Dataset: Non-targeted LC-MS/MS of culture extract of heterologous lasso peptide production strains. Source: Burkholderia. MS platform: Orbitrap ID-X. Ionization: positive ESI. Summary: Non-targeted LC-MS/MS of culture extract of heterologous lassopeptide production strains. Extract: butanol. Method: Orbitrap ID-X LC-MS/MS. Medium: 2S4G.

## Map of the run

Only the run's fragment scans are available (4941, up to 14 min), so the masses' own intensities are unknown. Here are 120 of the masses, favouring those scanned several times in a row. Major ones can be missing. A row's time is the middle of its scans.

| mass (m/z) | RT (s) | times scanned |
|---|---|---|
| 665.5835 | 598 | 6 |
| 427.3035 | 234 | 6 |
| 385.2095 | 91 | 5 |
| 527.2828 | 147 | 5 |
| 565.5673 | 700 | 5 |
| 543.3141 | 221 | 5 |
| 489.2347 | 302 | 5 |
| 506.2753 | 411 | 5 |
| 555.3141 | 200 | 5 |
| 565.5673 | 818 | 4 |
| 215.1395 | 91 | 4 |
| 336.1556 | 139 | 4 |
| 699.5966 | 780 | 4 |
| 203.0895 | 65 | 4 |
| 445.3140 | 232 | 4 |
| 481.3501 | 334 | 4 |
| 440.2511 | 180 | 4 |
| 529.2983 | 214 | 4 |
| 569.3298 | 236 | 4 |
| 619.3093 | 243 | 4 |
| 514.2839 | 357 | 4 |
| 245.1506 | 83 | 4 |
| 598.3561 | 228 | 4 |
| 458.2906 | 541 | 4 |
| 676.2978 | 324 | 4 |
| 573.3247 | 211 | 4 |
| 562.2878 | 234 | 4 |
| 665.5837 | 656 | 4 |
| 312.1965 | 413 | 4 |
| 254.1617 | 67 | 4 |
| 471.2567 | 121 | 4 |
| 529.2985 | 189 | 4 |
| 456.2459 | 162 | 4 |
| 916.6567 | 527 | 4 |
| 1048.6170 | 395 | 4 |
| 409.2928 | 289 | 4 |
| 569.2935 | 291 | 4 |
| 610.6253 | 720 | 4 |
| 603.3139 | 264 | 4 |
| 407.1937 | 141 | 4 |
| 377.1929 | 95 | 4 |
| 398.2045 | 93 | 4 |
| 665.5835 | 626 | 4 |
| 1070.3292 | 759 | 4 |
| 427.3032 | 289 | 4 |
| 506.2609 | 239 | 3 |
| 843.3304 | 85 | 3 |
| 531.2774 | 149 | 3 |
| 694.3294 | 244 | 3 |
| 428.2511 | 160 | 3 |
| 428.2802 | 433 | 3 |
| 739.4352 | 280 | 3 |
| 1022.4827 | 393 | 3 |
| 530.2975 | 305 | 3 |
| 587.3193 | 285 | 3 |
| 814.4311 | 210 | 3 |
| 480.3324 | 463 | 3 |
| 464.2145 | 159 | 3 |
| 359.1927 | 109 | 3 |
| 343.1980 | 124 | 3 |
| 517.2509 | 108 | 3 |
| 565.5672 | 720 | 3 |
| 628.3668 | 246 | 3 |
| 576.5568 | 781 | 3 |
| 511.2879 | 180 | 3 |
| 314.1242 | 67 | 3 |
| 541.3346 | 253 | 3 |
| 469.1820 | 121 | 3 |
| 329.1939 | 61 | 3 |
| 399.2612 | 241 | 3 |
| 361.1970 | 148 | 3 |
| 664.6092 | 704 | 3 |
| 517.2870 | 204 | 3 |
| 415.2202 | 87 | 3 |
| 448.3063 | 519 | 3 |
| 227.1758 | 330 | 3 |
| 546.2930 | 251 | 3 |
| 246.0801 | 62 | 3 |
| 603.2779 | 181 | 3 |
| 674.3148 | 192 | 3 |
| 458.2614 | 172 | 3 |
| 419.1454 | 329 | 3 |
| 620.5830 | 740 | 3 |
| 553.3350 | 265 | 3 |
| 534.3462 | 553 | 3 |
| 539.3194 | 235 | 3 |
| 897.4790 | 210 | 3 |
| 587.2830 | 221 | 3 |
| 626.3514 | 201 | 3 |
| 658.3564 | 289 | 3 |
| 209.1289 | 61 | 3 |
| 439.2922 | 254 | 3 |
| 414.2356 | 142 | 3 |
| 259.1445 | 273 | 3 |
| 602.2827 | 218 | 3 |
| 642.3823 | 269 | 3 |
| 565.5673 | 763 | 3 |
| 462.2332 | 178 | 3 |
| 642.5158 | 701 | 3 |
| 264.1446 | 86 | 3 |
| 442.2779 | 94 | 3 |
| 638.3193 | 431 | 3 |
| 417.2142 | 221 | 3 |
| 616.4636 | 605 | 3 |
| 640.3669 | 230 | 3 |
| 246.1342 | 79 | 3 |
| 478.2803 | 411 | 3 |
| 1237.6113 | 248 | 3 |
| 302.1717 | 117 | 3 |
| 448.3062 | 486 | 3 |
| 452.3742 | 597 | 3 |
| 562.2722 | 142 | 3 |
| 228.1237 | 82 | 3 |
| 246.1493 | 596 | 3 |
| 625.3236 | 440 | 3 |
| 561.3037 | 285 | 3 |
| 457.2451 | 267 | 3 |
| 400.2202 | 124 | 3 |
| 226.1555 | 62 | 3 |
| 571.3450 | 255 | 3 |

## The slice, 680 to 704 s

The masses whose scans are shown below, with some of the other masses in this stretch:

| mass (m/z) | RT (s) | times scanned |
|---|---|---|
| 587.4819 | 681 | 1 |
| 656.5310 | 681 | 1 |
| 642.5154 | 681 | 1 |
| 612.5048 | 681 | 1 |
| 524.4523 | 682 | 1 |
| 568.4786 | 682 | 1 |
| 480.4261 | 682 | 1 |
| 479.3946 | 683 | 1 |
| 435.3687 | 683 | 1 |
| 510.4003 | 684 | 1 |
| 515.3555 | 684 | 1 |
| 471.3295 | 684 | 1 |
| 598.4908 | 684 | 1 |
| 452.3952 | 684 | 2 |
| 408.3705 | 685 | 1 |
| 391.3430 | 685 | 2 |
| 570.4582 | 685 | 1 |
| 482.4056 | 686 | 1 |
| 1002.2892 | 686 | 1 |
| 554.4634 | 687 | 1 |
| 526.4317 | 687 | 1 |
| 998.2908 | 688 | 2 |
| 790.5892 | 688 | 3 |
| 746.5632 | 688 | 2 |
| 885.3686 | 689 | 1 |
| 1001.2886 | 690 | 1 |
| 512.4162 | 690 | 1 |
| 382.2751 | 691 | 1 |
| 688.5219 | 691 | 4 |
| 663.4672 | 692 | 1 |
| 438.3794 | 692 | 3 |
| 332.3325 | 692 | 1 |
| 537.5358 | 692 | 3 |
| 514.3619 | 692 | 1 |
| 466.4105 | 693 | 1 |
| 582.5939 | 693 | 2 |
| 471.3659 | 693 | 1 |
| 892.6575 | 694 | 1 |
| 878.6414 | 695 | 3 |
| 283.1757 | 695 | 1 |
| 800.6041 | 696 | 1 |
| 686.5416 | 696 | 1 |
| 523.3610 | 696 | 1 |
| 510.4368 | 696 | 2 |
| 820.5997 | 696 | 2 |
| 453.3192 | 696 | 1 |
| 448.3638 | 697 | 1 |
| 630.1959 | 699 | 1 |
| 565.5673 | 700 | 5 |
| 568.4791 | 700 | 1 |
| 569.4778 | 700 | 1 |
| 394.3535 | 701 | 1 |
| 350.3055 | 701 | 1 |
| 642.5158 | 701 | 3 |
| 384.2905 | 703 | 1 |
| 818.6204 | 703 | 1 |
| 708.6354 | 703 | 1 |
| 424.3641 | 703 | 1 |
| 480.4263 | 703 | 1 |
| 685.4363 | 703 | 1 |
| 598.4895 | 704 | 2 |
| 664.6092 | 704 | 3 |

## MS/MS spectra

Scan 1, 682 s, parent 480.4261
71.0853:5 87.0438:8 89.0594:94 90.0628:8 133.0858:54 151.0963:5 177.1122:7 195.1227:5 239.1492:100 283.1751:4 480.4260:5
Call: Tentatively 2-[2-[2-[2-(2-hexadecoxyethoxy)ethoxy]ethoxy]ethoxy]ethanol, CCCCCCCCCCCCCCCCOCCOCCOCCOCCOCCO or a related isomer (C26H54O6, [M+NH4]+). Estimated probability 0.54. Likely class: Organooxygen compounds.
Peak formulas, by exact mass: 480.4260 C26H58NO6+ (precursor); 239.1492 C10H23O6+; 195.1227 C8H19O5+; 151.0963 C6H15O4+; 87.0438 C4H7O2+; 71.0853 C5H11+

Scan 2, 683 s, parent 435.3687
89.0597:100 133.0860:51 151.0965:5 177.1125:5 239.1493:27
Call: Tentatively CCCCCCCCCCCCCCOCCOCCOCCOCCOCCO or a related isomer (C24H50O6, [M+H]+). Estimated probability 0.53. Likely class: Organooxygen compounds.
Peak formulas, by exact mass: 239.1493 C10H23O6+ (loss of C14H28); 151.0965 C6H15O4+

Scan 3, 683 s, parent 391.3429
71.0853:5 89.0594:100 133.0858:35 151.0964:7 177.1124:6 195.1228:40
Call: Likely 2-[2-[2-(2-tetradecoxyethoxy)ethoxy]ethoxy]ethanol, CCCCCCCCCCCCCCOCCOCCOCCOCCO or a close isomer (C22H46O5, [M+H]+). Estimated probability 0.72. Likely class: Organooxygen compounds.
Peak formulas, by exact mass: 195.1228 C8H19O5+ (loss of C14H28); 151.0964 C6H15O4+; 71.0853 C5H11+

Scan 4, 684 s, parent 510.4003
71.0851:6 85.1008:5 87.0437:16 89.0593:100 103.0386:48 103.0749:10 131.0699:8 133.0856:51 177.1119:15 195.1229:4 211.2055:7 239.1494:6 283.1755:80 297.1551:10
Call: C26H56NO8+; most likely C26H52O8 as [M+NH4]+. No structure assigned. Estimated probability 0.90. Likely class: Carboxylic acids and derivatives.
Peak formulas, by exact mass: 297.1551 C12H25O8+; 283.1755 C12H27O7+; 239.1494 C10H23O6+; 211.2055 C14H27O+; 195.1229 C8H19O5+; 177.1119 C8H17O4+; 133.0856 C6H13O3+; 131.0699 C6H11O3+; 103.0749 C5H11O2+; 103.0386 C4H7O3+; 89.0593 C4H9O2+; 87.0437 C4H7O2+; 85.1008 C6H13+; 71.0851 C5H11+

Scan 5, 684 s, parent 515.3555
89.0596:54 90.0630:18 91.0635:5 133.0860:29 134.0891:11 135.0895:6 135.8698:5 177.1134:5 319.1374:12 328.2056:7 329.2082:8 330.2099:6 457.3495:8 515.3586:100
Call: Comes out with scan 4, and the two masses fit one molecule, C26H52O8, as [M+NH4]+ there and [M+Na]+ here. So this ion is probably C26H52NaO8+.
Peak formulas, by exact mass: 515.3586 C26H52NaO8+ (precursor); 457.3495 C24H50NaO6+ (loss of C2H2O2); 319.1374 C12H24NaO8+ (loss of C14H28); 133.0860 C6H13O3+; 89.0596 C4H9O2+

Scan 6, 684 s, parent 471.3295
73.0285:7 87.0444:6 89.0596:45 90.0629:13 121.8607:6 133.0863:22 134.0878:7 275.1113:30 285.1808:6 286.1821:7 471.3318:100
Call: By mass alone: 133.0863 C6H13O3+, 89.0596 C4H9O2+, 87.0444 C4H7O2+, 73.0285 C3H5O2+. Often a marker: 133.0863 (polyethylene glycol unit), 89.0596 (polyethylene glycol unit); isomers are possible. Candidate ion formulas, none certain: C24H48NaO7+, score 0.28. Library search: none.

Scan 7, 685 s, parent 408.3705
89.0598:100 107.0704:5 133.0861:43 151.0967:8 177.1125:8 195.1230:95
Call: Appears at about the same time as scan 3, and the two masses fit one molecule, C22H46O5, as [M+H]+ there and [M+NH4]+ here. Tentatively 2-[2-[2-(2-tetradecoxyethoxy)ethoxy]ethoxy]ethanol, CCCCCCCCCCCCCCOCCOCCOCCOCCO or a related isomer (C22H46O5, [M+NH4]+). Estimated probability 0.65. Likely class: Organooxygen compounds.
Peak formulas, by exact mass: 195.1230 C8H19O5+; 151.0967 C6H15O4+; 107.0704 C4H11O3+

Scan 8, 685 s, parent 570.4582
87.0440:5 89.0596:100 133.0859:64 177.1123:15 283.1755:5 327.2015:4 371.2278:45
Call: C29H64NO9+; most likely C29H60O9 as [M+NH4]+. No structure assigned. Estimated probability 0.96. Likely class: Organooxygen compounds.
Peak formulas, by exact mass: 371.2278 C16H35O9+ (loss of C13H29N); 327.2015 C14H31O8+; 283.1755 C12H27O7+; 177.1123 C8H17O4+; 133.0859 C6H13O3+; 89.0596 C4H9O2+; 87.0440 C4H7O2+
Possible structures for C29H60O9 [M+NH4]+ (probability): CCCCCCCCCCCC(C)OCCOCCOCCOCCOCCOCCOCCOCCO 26%; CCCCCCCCCCCCCOCCOCCOCCOCCOCCOCCOCCOCCO 14%; CCCCCCCCCCC(CC)OCCOCCOCCOCCOCCOCCOCCOCCO (in silico) 4%; CCCCCCC(CCCCCC)OCCOCCOCCOCCOCCOCCOCCOCCO (in silico) 3%; other 53%

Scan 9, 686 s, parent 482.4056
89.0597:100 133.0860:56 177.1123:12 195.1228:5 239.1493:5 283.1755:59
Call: C25H56NO7+; most likely C25H52O7 as [M+NH4]+. No structure assigned. Estimated probability 0.89. Likely class: Organooxygen compounds.
Peak formulas, by exact mass: 283.1755 C12H27O7+ (loss of C13H29N); 239.1493 C10H23O6+; 195.1228 C8H19O5+
Possible structures for C25H52O7 [M+NH4]+ (probability): CCCCCCCCCCCCCOCCOCCOCCOCCOCCOCCO 27%; CCCCCCCCCCCC(C)OCCOCCOCCOCCOCCOCCO (in silico) 8%; other 65%

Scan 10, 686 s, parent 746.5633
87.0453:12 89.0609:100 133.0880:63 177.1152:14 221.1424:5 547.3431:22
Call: Tentative composition C37H80NO13+.

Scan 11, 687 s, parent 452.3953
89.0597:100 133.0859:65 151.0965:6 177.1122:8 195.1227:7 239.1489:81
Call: Elutes with scan 2, and the two masses fit one molecule, C24H50O6, as [M+H]+ there and [M+NH4]+ here. Likely CCCCCCCCCCCCCCOCCOCCOCCOCCOCCO or a close isomer (C24H50O6, [M+NH4]+). Estimated probability 0.75. Likely class: Organooxygen compounds.
Peak formulas, by exact mass: 239.1489 C10H23O6+; 195.1227 C8H19O5+; 151.0965 C6H15O4+

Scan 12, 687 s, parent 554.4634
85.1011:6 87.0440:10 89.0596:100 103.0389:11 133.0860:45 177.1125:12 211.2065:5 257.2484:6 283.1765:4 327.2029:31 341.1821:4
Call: C29H64NO8+; most likely C29H60O8 as [M+NH4]+. No structure assigned. Estimated probability 0.96.
Peak formulas, by exact mass: 257.2484 C16H33O2+; 211.2065 C14H27O+; 103.0389 C4H7O3+; 87.0440 C4H7O2+; 85.1011 C6H13+
Possible structures for C29H60O8 [M+NH4]+ (probability): CCCCCCCCCCCCCCCOCCOCCOCCOCCOCCOCCOCCO 24%; CCCCCCCCCCCCCC(C)OCCOCCOCCOCCOCCOCCOCCO (in silico) 6%; other 70%

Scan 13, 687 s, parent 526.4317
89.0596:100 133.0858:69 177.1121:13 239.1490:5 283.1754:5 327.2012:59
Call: C27H60NO8+; most likely C27H56O8 as [M+NH4]+. No structure assigned. Estimated probability 0.99. Likely class: Organooxygen compounds.
Peak formulas, by exact mass: 327.2012 C14H31O8+ (loss of C13H29N); 283.1754 C12H27O7+; 239.1490 C10H23O6+
Possible structures for C27H56O8 [M+NH4]+ (probability): CCCCCCCCCCCCCOCCOCCOCCOCCOCCOCCOCCO 19%; CCCCCCCCCCCC(C)OCCOCCOCCOCCOCCOCCOCCO (in silico) 10%; other 71%

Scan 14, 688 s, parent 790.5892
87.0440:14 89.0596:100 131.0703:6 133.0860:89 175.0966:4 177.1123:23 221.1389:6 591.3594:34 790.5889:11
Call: C39H84NO14+; most likely C39H80O14 as [M+NH4]+. No structure assigned. Estimated probability 0.77. Likely class: Organooxygen compounds.
Peak formulas, by exact mass: 790.5889 C39H84NO14+ (precursor); 591.3594 C26H55O14+ (loss of C13H29N); 221.1389 C10H21O5+; 177.1123 C8H17O4+; 175.0966 C8H15O4+; 133.0860 C6H13O3+; 131.0703 C6H11O3+; 89.0596 C4H9O2+; 87.0440 C4H7O2+

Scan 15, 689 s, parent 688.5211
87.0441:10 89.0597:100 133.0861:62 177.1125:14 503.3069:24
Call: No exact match. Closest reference: Polidocanol, CCCCCCCCCCCCOCCOCCOCCOCCOCCOCCOCCOCCOCCO ([M+NH4]+ 600.4681), shifted by +88.0524 (+C4H8O2). Likely C34H70O12, observed as [M+NH4]+. The formula is firmer than the structure.
Peak formulas, by exact mass: 503.3069 C22H47O12+ (loss of C12H27N); 177.1125 C8H17O4+; 133.0861 C6H13O3+; 89.0597 C4H9O2+; 87.0441 C4H7O2+

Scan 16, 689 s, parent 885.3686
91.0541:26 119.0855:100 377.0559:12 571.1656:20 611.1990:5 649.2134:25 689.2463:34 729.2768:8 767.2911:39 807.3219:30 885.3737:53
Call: [M+H]+ of C53H58O8P2; best candidate, uncertain: CC(C)(c1ccccc1)c1ccc(OP2(=O)OCC3(CO2)COP(=O)(Oc2ccc(C(C)(C)c4ccccc4)cc2C(C)(C)c2ccccc2)OC3)c(C(C)(C)c2ccccc2)c1. Estimated probability 0.70.
Peak formulas, by exact mass: 885.3737 C53H59O8P2+ (precursor); 807.3219 C47H53O8P2+ (loss of C6H6); 729.2768 C41H47O8P2+ (loss of C12H12); 689.2463 C45H38O5P+; 611.1990 C39H32O5P+; 377.0559 C14H19O8P2+; 119.0855 C9H11+; 91.0541 C7H7+
Possible structures for C53H58O8P2 [M+H]+ (probability): CC(C)(c1ccccc1)c1ccc(OP2(=O)OCC3(CO2)COP(=O)(Oc2ccc(C(C)(C)c4ccccc4)cc2C(C)(C)c2ccccc2)OC3)c(C(C)(C)c2ccccc2)c1 70%; other 30%

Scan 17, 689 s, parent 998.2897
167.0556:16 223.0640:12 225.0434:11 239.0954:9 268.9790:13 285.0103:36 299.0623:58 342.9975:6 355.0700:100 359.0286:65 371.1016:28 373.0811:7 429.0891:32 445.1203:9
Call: Likely siloxane background ion. Estimated probability 0.95.

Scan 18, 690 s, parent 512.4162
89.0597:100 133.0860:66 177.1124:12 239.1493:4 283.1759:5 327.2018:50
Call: C26H58NO8+; most likely C26H54O8 as [M+NH4]+. No structure assigned. Estimated probability 0.96. Likely class: Organooxygen compounds.
Peak formulas, by exact mass: 327.2018 C14H31O8+ (loss of C12H27N); 283.1759 C12H27O7+; 239.1493 C10H23O6+; 177.1124 C8H17O4+; 133.0860 C6H13O3+; 89.0597 C4H9O2+

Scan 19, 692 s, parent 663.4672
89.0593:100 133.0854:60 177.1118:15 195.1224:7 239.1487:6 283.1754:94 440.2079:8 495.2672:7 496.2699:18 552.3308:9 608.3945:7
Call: Tentative composition C33H68NaO11+. Estimated probability 0.88. Likely class: Organooxygen compounds. Another ion of the same compound would help confirm this.
Peak formulas, by exact mass: 283.1754 C12H27O7+; 239.1487 C10H23O6+; 195.1224 C8H19O5+; 177.1118 C8H17O4+; 133.0854 C6H13O3+; 89.0593 C4H9O2+

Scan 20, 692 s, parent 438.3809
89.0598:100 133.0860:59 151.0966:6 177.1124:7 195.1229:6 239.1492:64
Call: C23H52NO6+; most likely C23H48O6 as [M+NH4]+. No structure assigned. Estimated probability 0.89. Likely class: Organooxygen compounds.
Peak formulas, by exact mass: 239.1492 C10H23O6+ (loss of C13H29N); 195.1229 C8H19O5+; 151.0966 C6H15O4+
Possible structures for C23H48O6 [M+NH4]+ (probability): 2-[2-[2-[2-(2-tridecoxyethoxy)ethoxy]ethoxy]ethoxy]ethanol, CCCCCCCCCCCCCOCCOCCOCCOCCOCCO 20%; CCCCCCCCCCCC(C)OCCOCCOCCOCCOCCO (in silico) 11%; other 69%

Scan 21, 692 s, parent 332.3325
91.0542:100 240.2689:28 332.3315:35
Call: Likely Benzyl-dimethyl-tetradecylammonium, CCCCCCCCCCCCCC[N+](C)(C)Cc1ccccc1 or a close isomer (C23H42N, [M]+). Estimated probability 0.81. Likely class: Benzene and substituted derivatives.
Peak formulas, by exact mass: 332.3315 C23H42N+ (precursor); 240.2689 C16H34N+ (loss of C7H8); 91.0542 C7H7+

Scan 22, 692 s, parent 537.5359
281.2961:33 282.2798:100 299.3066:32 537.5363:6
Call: Likely N-[2-(hexadecanoylamino)ethyl]hexadecanamide, CCCCCCCCCCCCCCCC(=O)NCCNC(=O)CCCCCCCCCCCCCCC or a close isomer (C34H68N2O2, [M+H]+). Estimated probability 0.73. Likely class: Fatty Acyls.
Peak formulas, by exact mass: 537.5363 C34H69N2O2+ (precursor); 299.3066 C18H39N2O+; 282.2798 C18H36NO+; 281.2961 C18H37N2+

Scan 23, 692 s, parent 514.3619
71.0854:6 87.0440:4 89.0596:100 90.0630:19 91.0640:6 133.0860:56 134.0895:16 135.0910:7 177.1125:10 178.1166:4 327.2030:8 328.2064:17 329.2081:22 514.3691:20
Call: By mass alone: 133.0860 C6H13O3+, 89.0596 C4H9O2+, 71.0854 C5H11+. Often a marker: 133.0860 (polyethylene glycol unit), 89.0596 (polyethylene glycol unit); isomers are possible. Formula: undetermined. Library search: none.

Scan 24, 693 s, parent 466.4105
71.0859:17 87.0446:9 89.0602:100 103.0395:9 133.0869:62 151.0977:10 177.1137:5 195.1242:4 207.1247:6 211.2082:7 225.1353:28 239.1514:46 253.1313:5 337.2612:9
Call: Tentatively CCCCCCCCCCCCCCCOCCOCCOCCOCCOCCO or a related isomer (C25H52O6, [M+NH4]+). Estimated probability 0.52.
Peak formulas, by exact mass: 103.0395 C4H7O3+; 87.0446 C4H7O2+; 71.0859 C5H11+

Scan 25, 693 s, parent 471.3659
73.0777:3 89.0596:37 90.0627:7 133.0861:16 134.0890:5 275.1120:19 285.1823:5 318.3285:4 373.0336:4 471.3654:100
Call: Elutes with scan 24, and together they fit one molecule, C25H52O6, as [M+NH4]+ there and [M+Na]+ here. So this ion is probably C25H52NaO6+.

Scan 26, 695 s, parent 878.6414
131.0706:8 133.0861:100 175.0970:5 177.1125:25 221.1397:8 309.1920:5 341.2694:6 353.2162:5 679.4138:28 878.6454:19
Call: Tentative composition C43H92NO16+. Estimated probability 0.61.
Peak formulas, by exact mass: 878.6454 C43H92NO16+ (precursor); 679.4138 C30H63O16+ (loss of C13H29N); 353.2162 C16H33O8+; 341.2694 C20H37O4+; 309.1920 C14H29O7+; 177.1125 C8H17O4+; 175.0970 C8H15O4+; 133.0861 C6H13O3+; 131.0706 C6H11O3+
Possible structures for C43H88O16 [M+NH4]+ (probability): CCCCCCCCCCCCCOCCOCCOCCOCCOCCOCCOCCOCCOCCOCCOCCOCCOCCOCCOCCO 32%; other 68%

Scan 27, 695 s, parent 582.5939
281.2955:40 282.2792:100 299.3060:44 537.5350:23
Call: Tentatively N-[2-(hexadecanoylamino)ethyl]octadecanamide, CCCCCCCCCCCCCCCCCC(=O)NCCNC(=O)CCCCCCCCCCCCCCC or a related isomer (C36H72N2O2, [M+NH4]+). Estimated probability 0.65.
Peak formulas, by exact mass: 537.5350 C34H69N2O2+ (loss of C2H7N); 299.3060 C18H39N2O+; 282.2792 C18H36NO+; 281.2955 C18H37N2+

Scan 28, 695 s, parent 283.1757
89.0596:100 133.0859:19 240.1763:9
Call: [M+H]+ of C12H26O7; best candidate, uncertain: Hexaethylene glycol, OCCOCCOCCOCCOCCOCCO. Estimated probability 0.66. Likely class: Organooxygen compounds.
Peak formulas, by exact mass: 133.0859 C6H13O3+ (loss of C6H14O4); 89.0596 C4H9O2+ (loss of C8H18O5)
Possible structures for C12H26O7 [M+H]+ (probability): Hexaethylene glycol, OCCOCCOCCOCCOCCOCCO 66%; other 34%

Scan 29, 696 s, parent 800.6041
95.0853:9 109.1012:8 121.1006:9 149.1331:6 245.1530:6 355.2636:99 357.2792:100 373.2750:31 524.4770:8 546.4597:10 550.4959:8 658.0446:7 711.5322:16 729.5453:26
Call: Tentatively CC(CCC(=O)OC1CCC2(C)C(C1)CC(O)C1C2CC(O)C2(C)C(C(C)CCC(=O)O)CCC12)C1CCC2C3C(O)CC4CC(O)CCC4(C)C3CCC12C or a related isomer (C48H78O8, [M+NH4]+). Estimated probability 0.51. Likely class: Steroids and steroid derivatives.
Peak formulas, by exact mass: 729.5453 C48H73O5+; 373.2750 C24H37O3+; 357.2792 C24H37O2+; 355.2636 C24H35O2+; 245.1530 C16H21O2+; 149.1331 C11H17+; 121.1006 C9H13+; 109.1012 C8H13+; 95.0853 C7H11+

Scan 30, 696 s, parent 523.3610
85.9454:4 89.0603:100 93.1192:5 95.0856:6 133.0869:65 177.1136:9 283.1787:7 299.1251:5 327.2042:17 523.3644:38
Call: Tentative composition C28H52NaO7+. The call may need more than this one scan. Estimated probability 0.59.
Peak formulas, by exact mass: 523.3644 C28H52NaO7+ (precursor); 95.0856 C7H11+

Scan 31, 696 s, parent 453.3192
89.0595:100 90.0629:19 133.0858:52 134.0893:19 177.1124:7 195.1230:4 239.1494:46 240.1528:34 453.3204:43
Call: Tentative composition C24H46NaO6+. Estimated probability 0.86.
Peak formulas, by exact mass: 453.3204 C24H46NaO6+ (precursor); 239.1494 C10H23O6+; 195.1230 C8H19O5+
Possible structures for C24H46O6 [M+Na]+ (probability): Sorbitan stearate, CCCCCCCCCCCCCCCCCC(=O)OCC(O)C1OCC(O)C1O 17%; Diglyceryl monooleate, CCCCCCCCC=CCCCCCCCC(=O)OCC(O)COCC(O)CO 4%; 2-(hydroxymethyl)-6-[(Z)-octadec-9-enoxy]oxane-3,4,5-triol, CCCCCCCCC=CCCCCCCCCOC1OC(CO)C(O)C(O)C1O 3%; other 76%

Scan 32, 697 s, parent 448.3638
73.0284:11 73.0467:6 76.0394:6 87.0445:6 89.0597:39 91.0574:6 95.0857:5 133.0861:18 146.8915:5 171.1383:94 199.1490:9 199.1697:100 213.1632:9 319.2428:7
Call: C24H50NO6+; most likely C24H46O6 as [M+NH4]+. No structure assigned. Estimated probability 0.73. Likely class: Fatty Acyls.
Peak formulas, by exact mass: 213.1632 C16H21+; 199.1697 C12H23O2+; 199.1490 C15H19+; 171.1383 C10H19O2+; 95.0857 C7H11+; 87.0445 C4H7O2+; 73.0284 C3H5O2+
Possible structures for C24H46O6 [M+NH4]+ (probability): 2-[2-(2-octanoyloxyethoxy)ethoxy]ethyl decanoate, CCCCCCCCCC(=O)OCCOCCOCCOC(=O)CCCCCCC 18%; other 82%

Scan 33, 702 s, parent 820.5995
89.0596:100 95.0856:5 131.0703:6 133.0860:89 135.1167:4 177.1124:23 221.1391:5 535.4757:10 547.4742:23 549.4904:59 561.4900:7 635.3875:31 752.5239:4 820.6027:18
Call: By mass alone: 133.0860 C6H13O3+, 131.0703 C6H11O3+, 95.0856 C7H11+, 89.0596 C4H9O2+. Often a marker: 133.0860 (polyethylene glycol unit), 89.0596 (polyethylene glycol unit); isomers are possible. Formula: undetermined. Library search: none.

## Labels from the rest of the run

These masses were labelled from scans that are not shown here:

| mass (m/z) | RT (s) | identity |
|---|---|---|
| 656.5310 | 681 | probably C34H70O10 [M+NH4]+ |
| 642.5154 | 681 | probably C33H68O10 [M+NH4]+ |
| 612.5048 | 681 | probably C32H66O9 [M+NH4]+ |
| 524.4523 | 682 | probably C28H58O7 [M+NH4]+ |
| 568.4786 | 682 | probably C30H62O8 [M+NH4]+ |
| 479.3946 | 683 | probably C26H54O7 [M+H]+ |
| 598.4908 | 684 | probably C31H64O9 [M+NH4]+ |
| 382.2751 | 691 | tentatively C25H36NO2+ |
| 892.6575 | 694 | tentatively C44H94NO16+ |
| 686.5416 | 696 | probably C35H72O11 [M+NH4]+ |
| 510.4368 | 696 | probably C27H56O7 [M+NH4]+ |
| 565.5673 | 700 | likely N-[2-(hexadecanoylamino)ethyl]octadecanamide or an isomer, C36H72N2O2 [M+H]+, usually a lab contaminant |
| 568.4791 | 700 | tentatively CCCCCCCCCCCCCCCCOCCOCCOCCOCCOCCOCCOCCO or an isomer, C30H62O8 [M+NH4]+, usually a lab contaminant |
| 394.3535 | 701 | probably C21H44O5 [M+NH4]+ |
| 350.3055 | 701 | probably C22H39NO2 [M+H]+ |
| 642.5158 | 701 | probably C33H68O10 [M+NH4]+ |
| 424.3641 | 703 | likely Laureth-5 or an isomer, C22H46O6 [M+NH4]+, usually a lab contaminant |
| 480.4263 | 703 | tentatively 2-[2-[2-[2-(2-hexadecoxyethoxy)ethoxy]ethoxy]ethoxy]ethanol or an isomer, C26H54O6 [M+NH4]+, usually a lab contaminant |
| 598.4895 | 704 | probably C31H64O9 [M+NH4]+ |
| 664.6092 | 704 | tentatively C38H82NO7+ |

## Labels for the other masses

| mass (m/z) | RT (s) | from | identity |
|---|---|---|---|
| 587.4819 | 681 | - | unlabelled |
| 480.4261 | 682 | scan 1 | tentatively 2-[2-[2-[2-(2-hexadecoxyethoxy)ethoxy]ethoxy]ethoxy]ethanol or an isomer, C26H54O6 [M+NH4]+, usually a lab contaminant |
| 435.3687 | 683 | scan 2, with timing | probably [M+H]+ of the molecule that gives 452.3952 (likely CCCCCCCCCCCCCCOCCOCCOCCOCCOCCO or an isomer), usually a lab contaminant |
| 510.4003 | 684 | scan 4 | probably C26H52O8 [M+NH4]+ |
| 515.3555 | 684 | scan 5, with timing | probably [M+Na]+ of the molecule that gives 510.4003 (C26H52O8) |
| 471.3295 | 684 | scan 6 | unlabelled |
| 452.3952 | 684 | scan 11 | likely CCCCCCCCCCCCCCOCCOCCOCCOCCOCCO or an isomer, C24H50O6 [M+NH4]+, usually a lab contaminant |
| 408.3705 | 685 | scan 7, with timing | probably [M+NH4]+ of the molecule that gives 391.3430 (C22H46O5), usually a lab contaminant |
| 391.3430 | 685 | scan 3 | likely 2-[2-[2-(2-tetradecoxyethoxy)ethoxy]ethoxy]ethanol or an isomer, C22H46O5 [M+H]+, usually a lab contaminant |
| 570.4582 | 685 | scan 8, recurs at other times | probably C29H60O9 [M+NH4]+ (perhaps background, or a peak's tail) |
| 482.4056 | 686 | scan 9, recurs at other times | probably C25H52O7 [M+NH4]+ (perhaps background, or a peak's tail) |
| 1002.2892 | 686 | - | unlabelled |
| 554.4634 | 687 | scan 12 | probably C29H60O8 [M+NH4]+ |
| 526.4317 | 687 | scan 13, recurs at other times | probably C27H56O8 [M+NH4]+ (perhaps background, or a peak's tail) |
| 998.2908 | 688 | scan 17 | probably a siloxane background ion |
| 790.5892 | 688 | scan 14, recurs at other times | probably C39H80O14 [M+NH4]+ (perhaps background, or a peak's tail) |
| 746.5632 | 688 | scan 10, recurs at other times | tentatively C37H80NO13+ (perhaps background, or a peak's tail) |
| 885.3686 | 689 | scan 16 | tentatively CC(C)(c1ccccc1)c1ccc(OP2(=O)OCC3(CO2)COP(=O)(Oc2ccc(C(C)(C)c4ccccc4)cc2C(C)(C)c2ccccc2)OC3)c(C(C)(C)c2ccccc2)c1, C53H58O8P2 [M+H]+, usually a lab contaminant |
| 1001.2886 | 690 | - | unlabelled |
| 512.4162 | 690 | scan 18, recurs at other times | probably C26H54O8 [M+NH4]+ (perhaps background, or a peak's tail) |
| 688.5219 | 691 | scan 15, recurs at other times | probably C34H70O12 [M+NH4]+ (perhaps background, or a peak's tail) |
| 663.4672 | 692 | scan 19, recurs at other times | tentatively C33H68NaO11+ (perhaps background, or a peak's tail) |
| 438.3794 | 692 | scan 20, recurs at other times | probably C23H48O6 [M+NH4]+ (perhaps background, or a peak's tail) |
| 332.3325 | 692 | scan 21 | likely Benzyl-dimethyl-tetradecylammonium or an isomer, C23H42N [M]+, usually a lab contaminant |
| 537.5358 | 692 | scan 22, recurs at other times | likely N-[2-(hexadecanoylamino)ethyl]hexadecanamide or an isomer, C34H68N2O2 [M+H]+, usually a lab contaminant (perhaps background, or a peak's tail) |
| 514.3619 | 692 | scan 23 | unlabelled |
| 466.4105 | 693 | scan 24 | tentatively CCCCCCCCCCCCCCCOCCOCCOCCOCCOCCO or an isomer, C25H52O6 [M+NH4]+, usually a lab contaminant |
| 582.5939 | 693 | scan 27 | tentatively N-[2-(hexadecanoylamino)ethyl]octadecanamide or an isomer, C36H72N2O2 [M+NH4]+, usually a lab contaminant |
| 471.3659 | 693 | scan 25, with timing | probably [M+Na]+ of the molecule that gives 466.4105 (tentatively CCCCCCCCCCCCCCCOCCOCCOCCOCCOCCO or an isomer), usually a lab contaminant |
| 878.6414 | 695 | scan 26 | tentatively C43H92NO16+ |
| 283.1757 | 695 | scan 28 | tentatively Hexaethylene glycol, C12H26O7 [M+H]+, usually a lab contaminant |
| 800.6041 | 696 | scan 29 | tentatively CC(CCC(=O)OC1CCC2(C)C(C1)CC(O)C1C2CC(O)C2(C)C(C(C)CCC(=O)O)CCC12)C1CCC2C3C(O)CC4CC(O)CCC4(C)C3CCC12C or an isomer, C48H78O8 [M+NH4]+ |
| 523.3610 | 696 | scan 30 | tentatively C28H52NaO7+ |
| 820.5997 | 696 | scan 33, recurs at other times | unlabelled (perhaps background, or a peak's tail) |
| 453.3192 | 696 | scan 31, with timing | probably [M+Na]+ of the molecule that gives 448.3638 (C24H46O6) |
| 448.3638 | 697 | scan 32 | probably C24H46O6 [M+NH4]+ |
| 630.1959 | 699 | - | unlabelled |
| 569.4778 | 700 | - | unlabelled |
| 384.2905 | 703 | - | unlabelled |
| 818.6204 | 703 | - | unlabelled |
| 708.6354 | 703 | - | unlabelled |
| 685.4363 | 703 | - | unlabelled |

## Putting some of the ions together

- At 684 s, 2 masses probably come from one molecule, C26H52O8: 510.4003 [M+NH4]+ and 515.3555 [M+Na]+.
- At 684 s, 2 masses probably come from one molecule, likely CCCCCCCCCCCCCCOCCOCCOCCOCCOCCO or an isomer (C24H50O6), usually a lab contaminant: 452.3952 [M+NH4]+ and 435.3687 [M+H]+.
- At 685 s, 2 masses probably come from one molecule, likely 2-[2-[2-(2-tetradecoxyethoxy)ethoxy]ethoxy]ethanol or an isomer (C22H46O5), usually a lab contaminant: 391.3430 [M+H]+ and 408.3705 [M+NH4]+.
- At 693 s, 2 masses probably come from one molecule, tentatively CCCCCCCCCCCCCCCOCCOCCOCCOCCOCCO or an isomer (C25H52O6), usually a lab contaminant: 466.4105 [M+NH4]+ and 471.3659 [M+Na]+.
- At 697 s, 2 masses probably come from one molecule, C24H46O6: 448.3638 [M+NH4]+ and 453.3192 [M+Na]+.